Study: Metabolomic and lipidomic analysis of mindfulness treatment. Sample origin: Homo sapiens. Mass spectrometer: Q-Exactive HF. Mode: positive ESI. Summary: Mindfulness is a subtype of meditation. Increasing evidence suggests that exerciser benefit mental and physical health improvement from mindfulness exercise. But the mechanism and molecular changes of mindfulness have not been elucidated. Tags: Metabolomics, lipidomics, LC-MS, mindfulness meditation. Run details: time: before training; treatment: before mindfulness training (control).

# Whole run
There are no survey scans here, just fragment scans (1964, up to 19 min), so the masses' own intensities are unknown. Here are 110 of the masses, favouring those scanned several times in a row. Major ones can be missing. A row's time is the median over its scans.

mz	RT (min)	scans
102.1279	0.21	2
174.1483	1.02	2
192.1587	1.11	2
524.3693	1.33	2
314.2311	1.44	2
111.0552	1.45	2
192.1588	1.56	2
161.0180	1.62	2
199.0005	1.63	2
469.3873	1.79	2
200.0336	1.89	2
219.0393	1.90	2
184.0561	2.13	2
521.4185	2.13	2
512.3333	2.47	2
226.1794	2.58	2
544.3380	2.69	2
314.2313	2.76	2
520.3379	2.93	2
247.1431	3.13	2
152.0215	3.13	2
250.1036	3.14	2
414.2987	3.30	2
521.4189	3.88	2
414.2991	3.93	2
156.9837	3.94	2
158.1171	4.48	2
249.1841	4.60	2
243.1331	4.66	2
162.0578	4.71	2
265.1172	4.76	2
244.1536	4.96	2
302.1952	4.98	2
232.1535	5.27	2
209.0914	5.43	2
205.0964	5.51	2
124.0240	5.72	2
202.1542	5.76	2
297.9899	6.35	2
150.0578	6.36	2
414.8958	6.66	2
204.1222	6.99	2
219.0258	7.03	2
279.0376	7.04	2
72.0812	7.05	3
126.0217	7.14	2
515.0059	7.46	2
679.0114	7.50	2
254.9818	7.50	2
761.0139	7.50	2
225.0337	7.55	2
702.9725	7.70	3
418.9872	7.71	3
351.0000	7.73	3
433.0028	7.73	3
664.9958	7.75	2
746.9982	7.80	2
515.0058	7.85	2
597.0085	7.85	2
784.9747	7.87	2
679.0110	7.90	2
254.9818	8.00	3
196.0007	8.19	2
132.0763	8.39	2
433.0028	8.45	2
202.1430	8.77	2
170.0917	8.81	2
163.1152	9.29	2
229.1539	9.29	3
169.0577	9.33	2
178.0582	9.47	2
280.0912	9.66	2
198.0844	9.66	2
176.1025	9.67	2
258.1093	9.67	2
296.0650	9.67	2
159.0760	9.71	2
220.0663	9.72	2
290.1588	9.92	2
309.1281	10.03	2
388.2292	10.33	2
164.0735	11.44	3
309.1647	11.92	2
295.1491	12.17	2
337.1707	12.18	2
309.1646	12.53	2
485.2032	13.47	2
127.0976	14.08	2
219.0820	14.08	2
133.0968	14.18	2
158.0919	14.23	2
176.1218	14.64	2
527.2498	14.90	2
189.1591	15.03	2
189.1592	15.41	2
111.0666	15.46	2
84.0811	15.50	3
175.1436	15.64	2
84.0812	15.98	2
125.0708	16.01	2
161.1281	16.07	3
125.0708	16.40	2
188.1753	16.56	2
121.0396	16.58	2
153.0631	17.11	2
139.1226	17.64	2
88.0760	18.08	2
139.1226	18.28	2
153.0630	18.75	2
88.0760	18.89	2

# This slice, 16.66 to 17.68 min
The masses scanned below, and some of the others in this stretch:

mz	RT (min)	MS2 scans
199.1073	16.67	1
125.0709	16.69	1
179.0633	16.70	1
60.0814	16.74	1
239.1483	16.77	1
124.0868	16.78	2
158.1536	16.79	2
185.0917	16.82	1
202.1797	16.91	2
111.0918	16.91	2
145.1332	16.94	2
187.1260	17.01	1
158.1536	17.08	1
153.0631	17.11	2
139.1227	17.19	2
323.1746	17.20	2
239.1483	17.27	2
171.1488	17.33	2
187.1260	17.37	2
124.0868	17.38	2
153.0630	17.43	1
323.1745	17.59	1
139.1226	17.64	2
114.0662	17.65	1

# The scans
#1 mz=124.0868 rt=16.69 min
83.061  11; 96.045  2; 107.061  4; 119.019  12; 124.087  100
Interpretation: Losses from the precursor: NH3 to 107.061. Ion formula C6H10N3+; adduct and structure open. Estimated probability 0.92.

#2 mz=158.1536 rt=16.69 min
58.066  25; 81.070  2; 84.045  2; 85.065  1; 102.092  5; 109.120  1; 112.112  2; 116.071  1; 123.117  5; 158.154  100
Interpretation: Losses from the precursor: H2O + NH3 to 123.117, C4H8 to 102.092. Assigned ions: 102.092 C5H12NO+, 58.066 C3H8N+. Likely 2,2,6,6-Tetramethyl-4-piperidinol, CC1(C)CC(O)CC(C)(C)N1 (C9H19NO, [M+H]+). Estimated probability 0.76.
Structure candidates for C9H19NO [M+H]+, most likely first:
  76% 2,2,6,6-Tetramethyl-4-piperidinol, CC1(C)CC(O)CC(C)(C)N1
  24% not listed

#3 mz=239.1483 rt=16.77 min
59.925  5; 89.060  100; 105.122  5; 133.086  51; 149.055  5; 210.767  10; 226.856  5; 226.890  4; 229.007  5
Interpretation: Tentatively pentaethylene glycol, OCCOCCOCCOCCOCCO or a related isomer (C10H22O6, [M+H]+). Estimated probability 0.61.
Structure candidates for C10H22O6 [M+H]+, most likely first:
  50% pentaethylene glycol, OCCOCCOCCOCCOCCO
  50% not listed

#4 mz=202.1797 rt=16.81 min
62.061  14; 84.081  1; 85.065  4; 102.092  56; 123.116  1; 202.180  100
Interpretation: Tentatively 4-Hydroxy-1-(2-hydroxyethyl)-2,2,6,6-tetramethylpiperidine, CC1(C)CC(O)CC(C)(C)N1CCO or a related isomer (C11H23NO2, [M+H]+). Estimated probability 0.53.
Structure candidates for C11H23NO2 [M+H]+, most likely first:
  39% 4-Hydroxy-1-(2-hydroxyethyl)-2,2,6,6-tetramethylpiperidine, CC1(C)CC(O)CC(C)(C)N1CCO
  4% 1-(2-hydroxyethyl)-2,2,5,6-tetramethylpiperidin-4-ol, CC1C(O)CC(C)(C)N(CCO)C1C
  4% 1-(2-hydroxyethyl)-2,2,5,5-tetramethylpiperidin-4-ol, CC1(C)CN(CCO)C(C)(C)CC1O
  53% not listed

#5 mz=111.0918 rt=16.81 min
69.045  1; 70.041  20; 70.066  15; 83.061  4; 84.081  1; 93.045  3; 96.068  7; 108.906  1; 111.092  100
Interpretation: Losses from the precursor: C2H4 to 83.061. Ion formula probably C6H11N2+. Estimated probability 0.80.

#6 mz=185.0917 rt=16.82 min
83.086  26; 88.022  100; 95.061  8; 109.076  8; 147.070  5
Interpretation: C8H13N2O3+; most likely C8H12N2O3 as [M+H]+. No structure assigned. Much of the strong signal is not assigned to this ion.

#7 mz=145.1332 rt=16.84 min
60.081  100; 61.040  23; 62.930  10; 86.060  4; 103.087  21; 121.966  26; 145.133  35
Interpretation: Losses from the precursor: C3H6 to 103.087. Tentatively 1,3-Dipropan-2-ylurea, CC(C)NC(=O)NC(C)C or a related isomer (C7H16N2O, [M+H]+). Estimated probability 0.63.
Structure candidates for C7H16N2O [M+H]+, most likely first:
  50% 1,3-Dipropan-2-ylurea, CC(C)NC(=O)NC(C)C
  50% not listed

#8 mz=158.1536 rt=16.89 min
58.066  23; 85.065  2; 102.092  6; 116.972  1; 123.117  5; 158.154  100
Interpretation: Losses from the precursor: H2O + NH3 to 123.117, C4H8 to 102.092. Likely 2,2,6,6-Tetramethyl-4-piperidinol, CC1(C)CC(O)CC(C)(C)N1 (C9H19NO, [M+H]+). Estimated probability 0.77.
Structure candidates for C9H19NO [M+H]+, most likely first:
  77% 2,2,6,6-Tetramethyl-4-piperidinol, CC1(C)CC(O)CC(C)(C)N1
  23% not listed

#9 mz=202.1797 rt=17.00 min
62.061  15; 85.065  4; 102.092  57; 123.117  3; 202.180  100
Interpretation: Peaks explained: 123.117 C9H15+, 102.092 C5H12NO+, 85.065 C5H9O+, 62.061 C2H8NO+. Tentatively 4-Hydroxy-1-(2-hydroxyethyl)-2,2,6,6-tetramethylpiperidine, CC1(C)CC(O)CC(C)(C)N1CCO or a related isomer (C11H23NO2, [M+H]+). Estimated probability 0.53.
Structure candidates for C11H23NO2 [M+H]+, most likely first:
  39% 4-Hydroxy-1-(2-hydroxyethyl)-2,2,6,6-tetramethylpiperidine, CC1(C)CC(O)CC(C)(C)N1CCO
  4% 1-(2-hydroxyethyl)-2,2,5,6-tetramethylpiperidin-4-ol, CC1C(O)CC(C)(C)N(CCO)C1C
  4% 1-(2-hydroxyethyl)-2,2,5,5-tetramethylpiperidin-4-ol, CC1(C)CN(CCO)C(C)(C)CC1O
  53% not listed

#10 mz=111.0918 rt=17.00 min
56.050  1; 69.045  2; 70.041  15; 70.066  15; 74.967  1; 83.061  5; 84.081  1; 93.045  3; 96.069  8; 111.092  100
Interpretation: Losses from the precursor: C2H4 to 83.061, C3H6 to 69.045. Ion formula probably C6H11N2+. Estimated probability 0.80.

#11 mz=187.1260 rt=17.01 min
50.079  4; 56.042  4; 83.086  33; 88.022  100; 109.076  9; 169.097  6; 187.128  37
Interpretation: C9H19N2S+; most likely C9H18N2S as [M+H]+. No structure assigned. A better scan would help confirm this. Estimated probability 0.82.
Structure candidates for C9H18N2S [M+H]+, most likely first:
  19% 3-cyclohexyl-1,1-dimethylthiourea, CN(C)C(=S)NC1CCCCC1
  3% 3-butyl-2,3,6,7-tetrahydro-1,4-thiazepin-5-amine, CCCCC1CSCCC(N)=N1
  78% not listed

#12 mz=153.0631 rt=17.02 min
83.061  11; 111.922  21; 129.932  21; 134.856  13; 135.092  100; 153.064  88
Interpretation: Fragments with one fitting formula: 83.061 C4H7N2+.

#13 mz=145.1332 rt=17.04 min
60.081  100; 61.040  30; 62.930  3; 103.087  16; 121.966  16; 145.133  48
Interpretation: Losses from the precursor: C3H6 to 103.087. Tentatively 1,3-Dipropan-2-ylurea, CC(C)NC(=O)NC(C)C or a related isomer (C7H16N2O, [M+H]+). Estimated probability 0.63. Likely class: Organic carbonic acids and derivatives.
Structure candidates for C7H16N2O [M+H]+, most likely first:
  50% 1,3-Dipropan-2-ylurea, CC(C)NC(=O)NC(C)C
  50% not listed

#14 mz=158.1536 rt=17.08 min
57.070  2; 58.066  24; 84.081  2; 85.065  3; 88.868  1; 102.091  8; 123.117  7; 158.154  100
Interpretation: Losses from the precursor: H2O + NH3 to 123.117, C4H8 to 102.091. Assigned product ions: 102.091 C5H12NO+, 58.066 C3H8N+. Likely 2,2,6,6-Tetramethyl-4-piperidinol, CC1(C)CC(O)CC(C)(C)N1 (C9H19NO, [M+H]+). Estimated probability 0.77.
Structure candidates for C9H19NO [M+H]+, most likely first:
  77% 2,2,6,6-Tetramethyl-4-piperidinol, CC1(C)CC(O)CC(C)(C)N1
  23% not listed

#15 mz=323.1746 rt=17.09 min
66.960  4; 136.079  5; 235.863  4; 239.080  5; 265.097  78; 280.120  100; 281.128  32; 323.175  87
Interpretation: Losses from the precursor: C3H6 to 281.128. Peaks explained: 281.128 C17H17N2O2+, 265.097 C16H13N2O2+. Likely 1,4-Bis(N-isopropylamino)anthraquinone, CC(C)Nc1ccc(NC(C)C)c2c1C(=O)c1ccccc1C2=O (C20H22N2O2, [M+H]+). Estimated probability 0.82. Likely class: Anthracenes.
Structure candidates for C20H22N2O2 [M+H]+, most likely first:
  82% 1,4-Bis(N-isopropylamino)anthraquinone, CC(C)Nc1ccc(NC(C)C)c2c1C(=O)c1ccccc1C2=O
  18% not listed

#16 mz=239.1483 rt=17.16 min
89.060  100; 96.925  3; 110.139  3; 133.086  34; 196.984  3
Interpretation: [M+H]+ of C10H22O6; best candidate, uncertain: pentaethylene glycol, OCCOCCOCCOCCOCCO. Estimated probability 0.63. Likely class: Organooxygen compounds.
Structure candidates for C10H22O6 [M+H]+, most likely first:
  63% pentaethylene glycol, OCCOCCOCCOCCOCCO
  37% not listed

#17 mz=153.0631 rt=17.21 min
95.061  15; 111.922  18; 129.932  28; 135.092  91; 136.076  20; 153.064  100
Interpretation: Not annotated.

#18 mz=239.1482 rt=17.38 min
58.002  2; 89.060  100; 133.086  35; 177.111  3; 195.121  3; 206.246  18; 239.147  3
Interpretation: Assigned product ions: 133.086 C6H13O3+, 89.060 C4H9O2+. [M+H]+ of C10H22O6; probably pentaethylene glycol, OCCOCCOCCOCCOCCO or a near isomer. Estimated probability 0.80. Likely class: Organooxygen compounds.
Structure candidates for C10H22O6 [M+H]+, most likely first:
  44% pentaethylene glycol, OCCOCCOCCOCCOCCO
  56% not listed

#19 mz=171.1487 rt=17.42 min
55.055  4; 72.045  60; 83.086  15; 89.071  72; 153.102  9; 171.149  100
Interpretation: Fragment formulas: 89.071 C3H9N2O+, 83.086 C6H11+, 72.045 C3H6NO+, 55.055 C4H7+. C9H19N2O+; most likely C9H18N2O as [M+H]+. No structure assigned. Estimated probability 0.90.
Structure candidates for C9H18N2O [M+H]+, most likely first:
  28% 3-Cyclohexyl-1,1-dimethylurea, CN(C)C(=O)NC1CCCCC1
  72% not listed

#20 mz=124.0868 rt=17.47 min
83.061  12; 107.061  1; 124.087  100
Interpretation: Losses from the precursor: NH3 to 107.061. Ion formula C6H10N3+; adduct and structure open. A better scan would help confirm this. Estimated probability 0.98.

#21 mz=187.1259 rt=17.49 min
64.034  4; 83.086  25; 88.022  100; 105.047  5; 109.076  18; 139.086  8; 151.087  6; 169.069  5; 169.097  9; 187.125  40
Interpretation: Ion formula probably C9H19N2S+. Estimated probability 0.50.
Structure candidates for C9H18N2S [M+H]+, most likely first:
  11% CSCC(N)=NC1CCCCC1 (in silico)
  89% not listed

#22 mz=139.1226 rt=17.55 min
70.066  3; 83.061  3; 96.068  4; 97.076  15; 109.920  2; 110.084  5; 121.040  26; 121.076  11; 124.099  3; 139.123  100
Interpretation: Losses from the precursor: C3H6 to 97.076, C4H8 to 83.061. Ion formula probably C8H15N2+.

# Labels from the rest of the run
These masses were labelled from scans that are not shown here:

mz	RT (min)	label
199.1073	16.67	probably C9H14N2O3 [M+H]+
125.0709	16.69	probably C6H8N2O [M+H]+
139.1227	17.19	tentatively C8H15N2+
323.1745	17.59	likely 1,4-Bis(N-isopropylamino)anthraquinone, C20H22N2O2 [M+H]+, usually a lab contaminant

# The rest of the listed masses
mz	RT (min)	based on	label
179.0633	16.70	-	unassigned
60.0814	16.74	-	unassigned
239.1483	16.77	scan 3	tentatively pentaethylene glycol or an isomer, C10H22O6 [M+H]+, usually a lab contaminant
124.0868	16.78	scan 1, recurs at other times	C6H10N3+ (perhaps background, or a peak's tail)
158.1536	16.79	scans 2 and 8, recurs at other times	likely 2,2,6,6-Tetramethyl-4-piperidinol, C9H19NO [M+H]+, usually a lab contaminant (perhaps background, or a peak's tail)
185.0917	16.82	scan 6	probably C8H12N2O3 [M+H]+ (the spectrum may be mixed)
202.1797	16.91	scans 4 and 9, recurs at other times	tentatively 4-Hydroxy-1-(2-hydroxyethyl)-2,2,6,6-tetramethylpiperidine or an isomer, C11H23NO2 [M+H]+, usually a lab contaminant (perhaps background, or a peak's tail)
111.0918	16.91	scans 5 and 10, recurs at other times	tentatively C6H11N2+ (perhaps background, or a peak's tail)
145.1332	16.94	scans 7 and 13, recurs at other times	tentatively 1,3-Dipropan-2-ylurea or an isomer, C7H16N2O [M+H]+, usually a lab contaminant (perhaps background, or a peak's tail)
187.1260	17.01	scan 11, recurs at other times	probably C9H18N2S [M+H]+ (perhaps background, or a peak's tail)
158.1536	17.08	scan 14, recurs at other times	likely 2,2,6,6-Tetramethyl-4-piperidinol, C9H19NO [M+H]+, usually a lab contaminant (perhaps background, or a peak's tail)
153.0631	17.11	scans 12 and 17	unassigned
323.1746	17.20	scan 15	likely 1,4-Bis(N-isopropylamino)anthraquinone, C20H22N2O2 [M+H]+, usually a lab contaminant
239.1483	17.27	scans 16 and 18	likely pentaethylene glycol or an isomer, C10H22O6 [M+H]+, usually a lab contaminant
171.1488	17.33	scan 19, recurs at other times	probably C9H18N2O [M+H]+ (perhaps background, or a peak's tail)
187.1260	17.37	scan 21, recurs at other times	tentatively C9H19N2S+ (perhaps background, or a peak's tail)
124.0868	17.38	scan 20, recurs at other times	probably C6H10N3+ (perhaps background, or a peak's tail)
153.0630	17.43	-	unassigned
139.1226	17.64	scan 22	tentatively C8H15N2+
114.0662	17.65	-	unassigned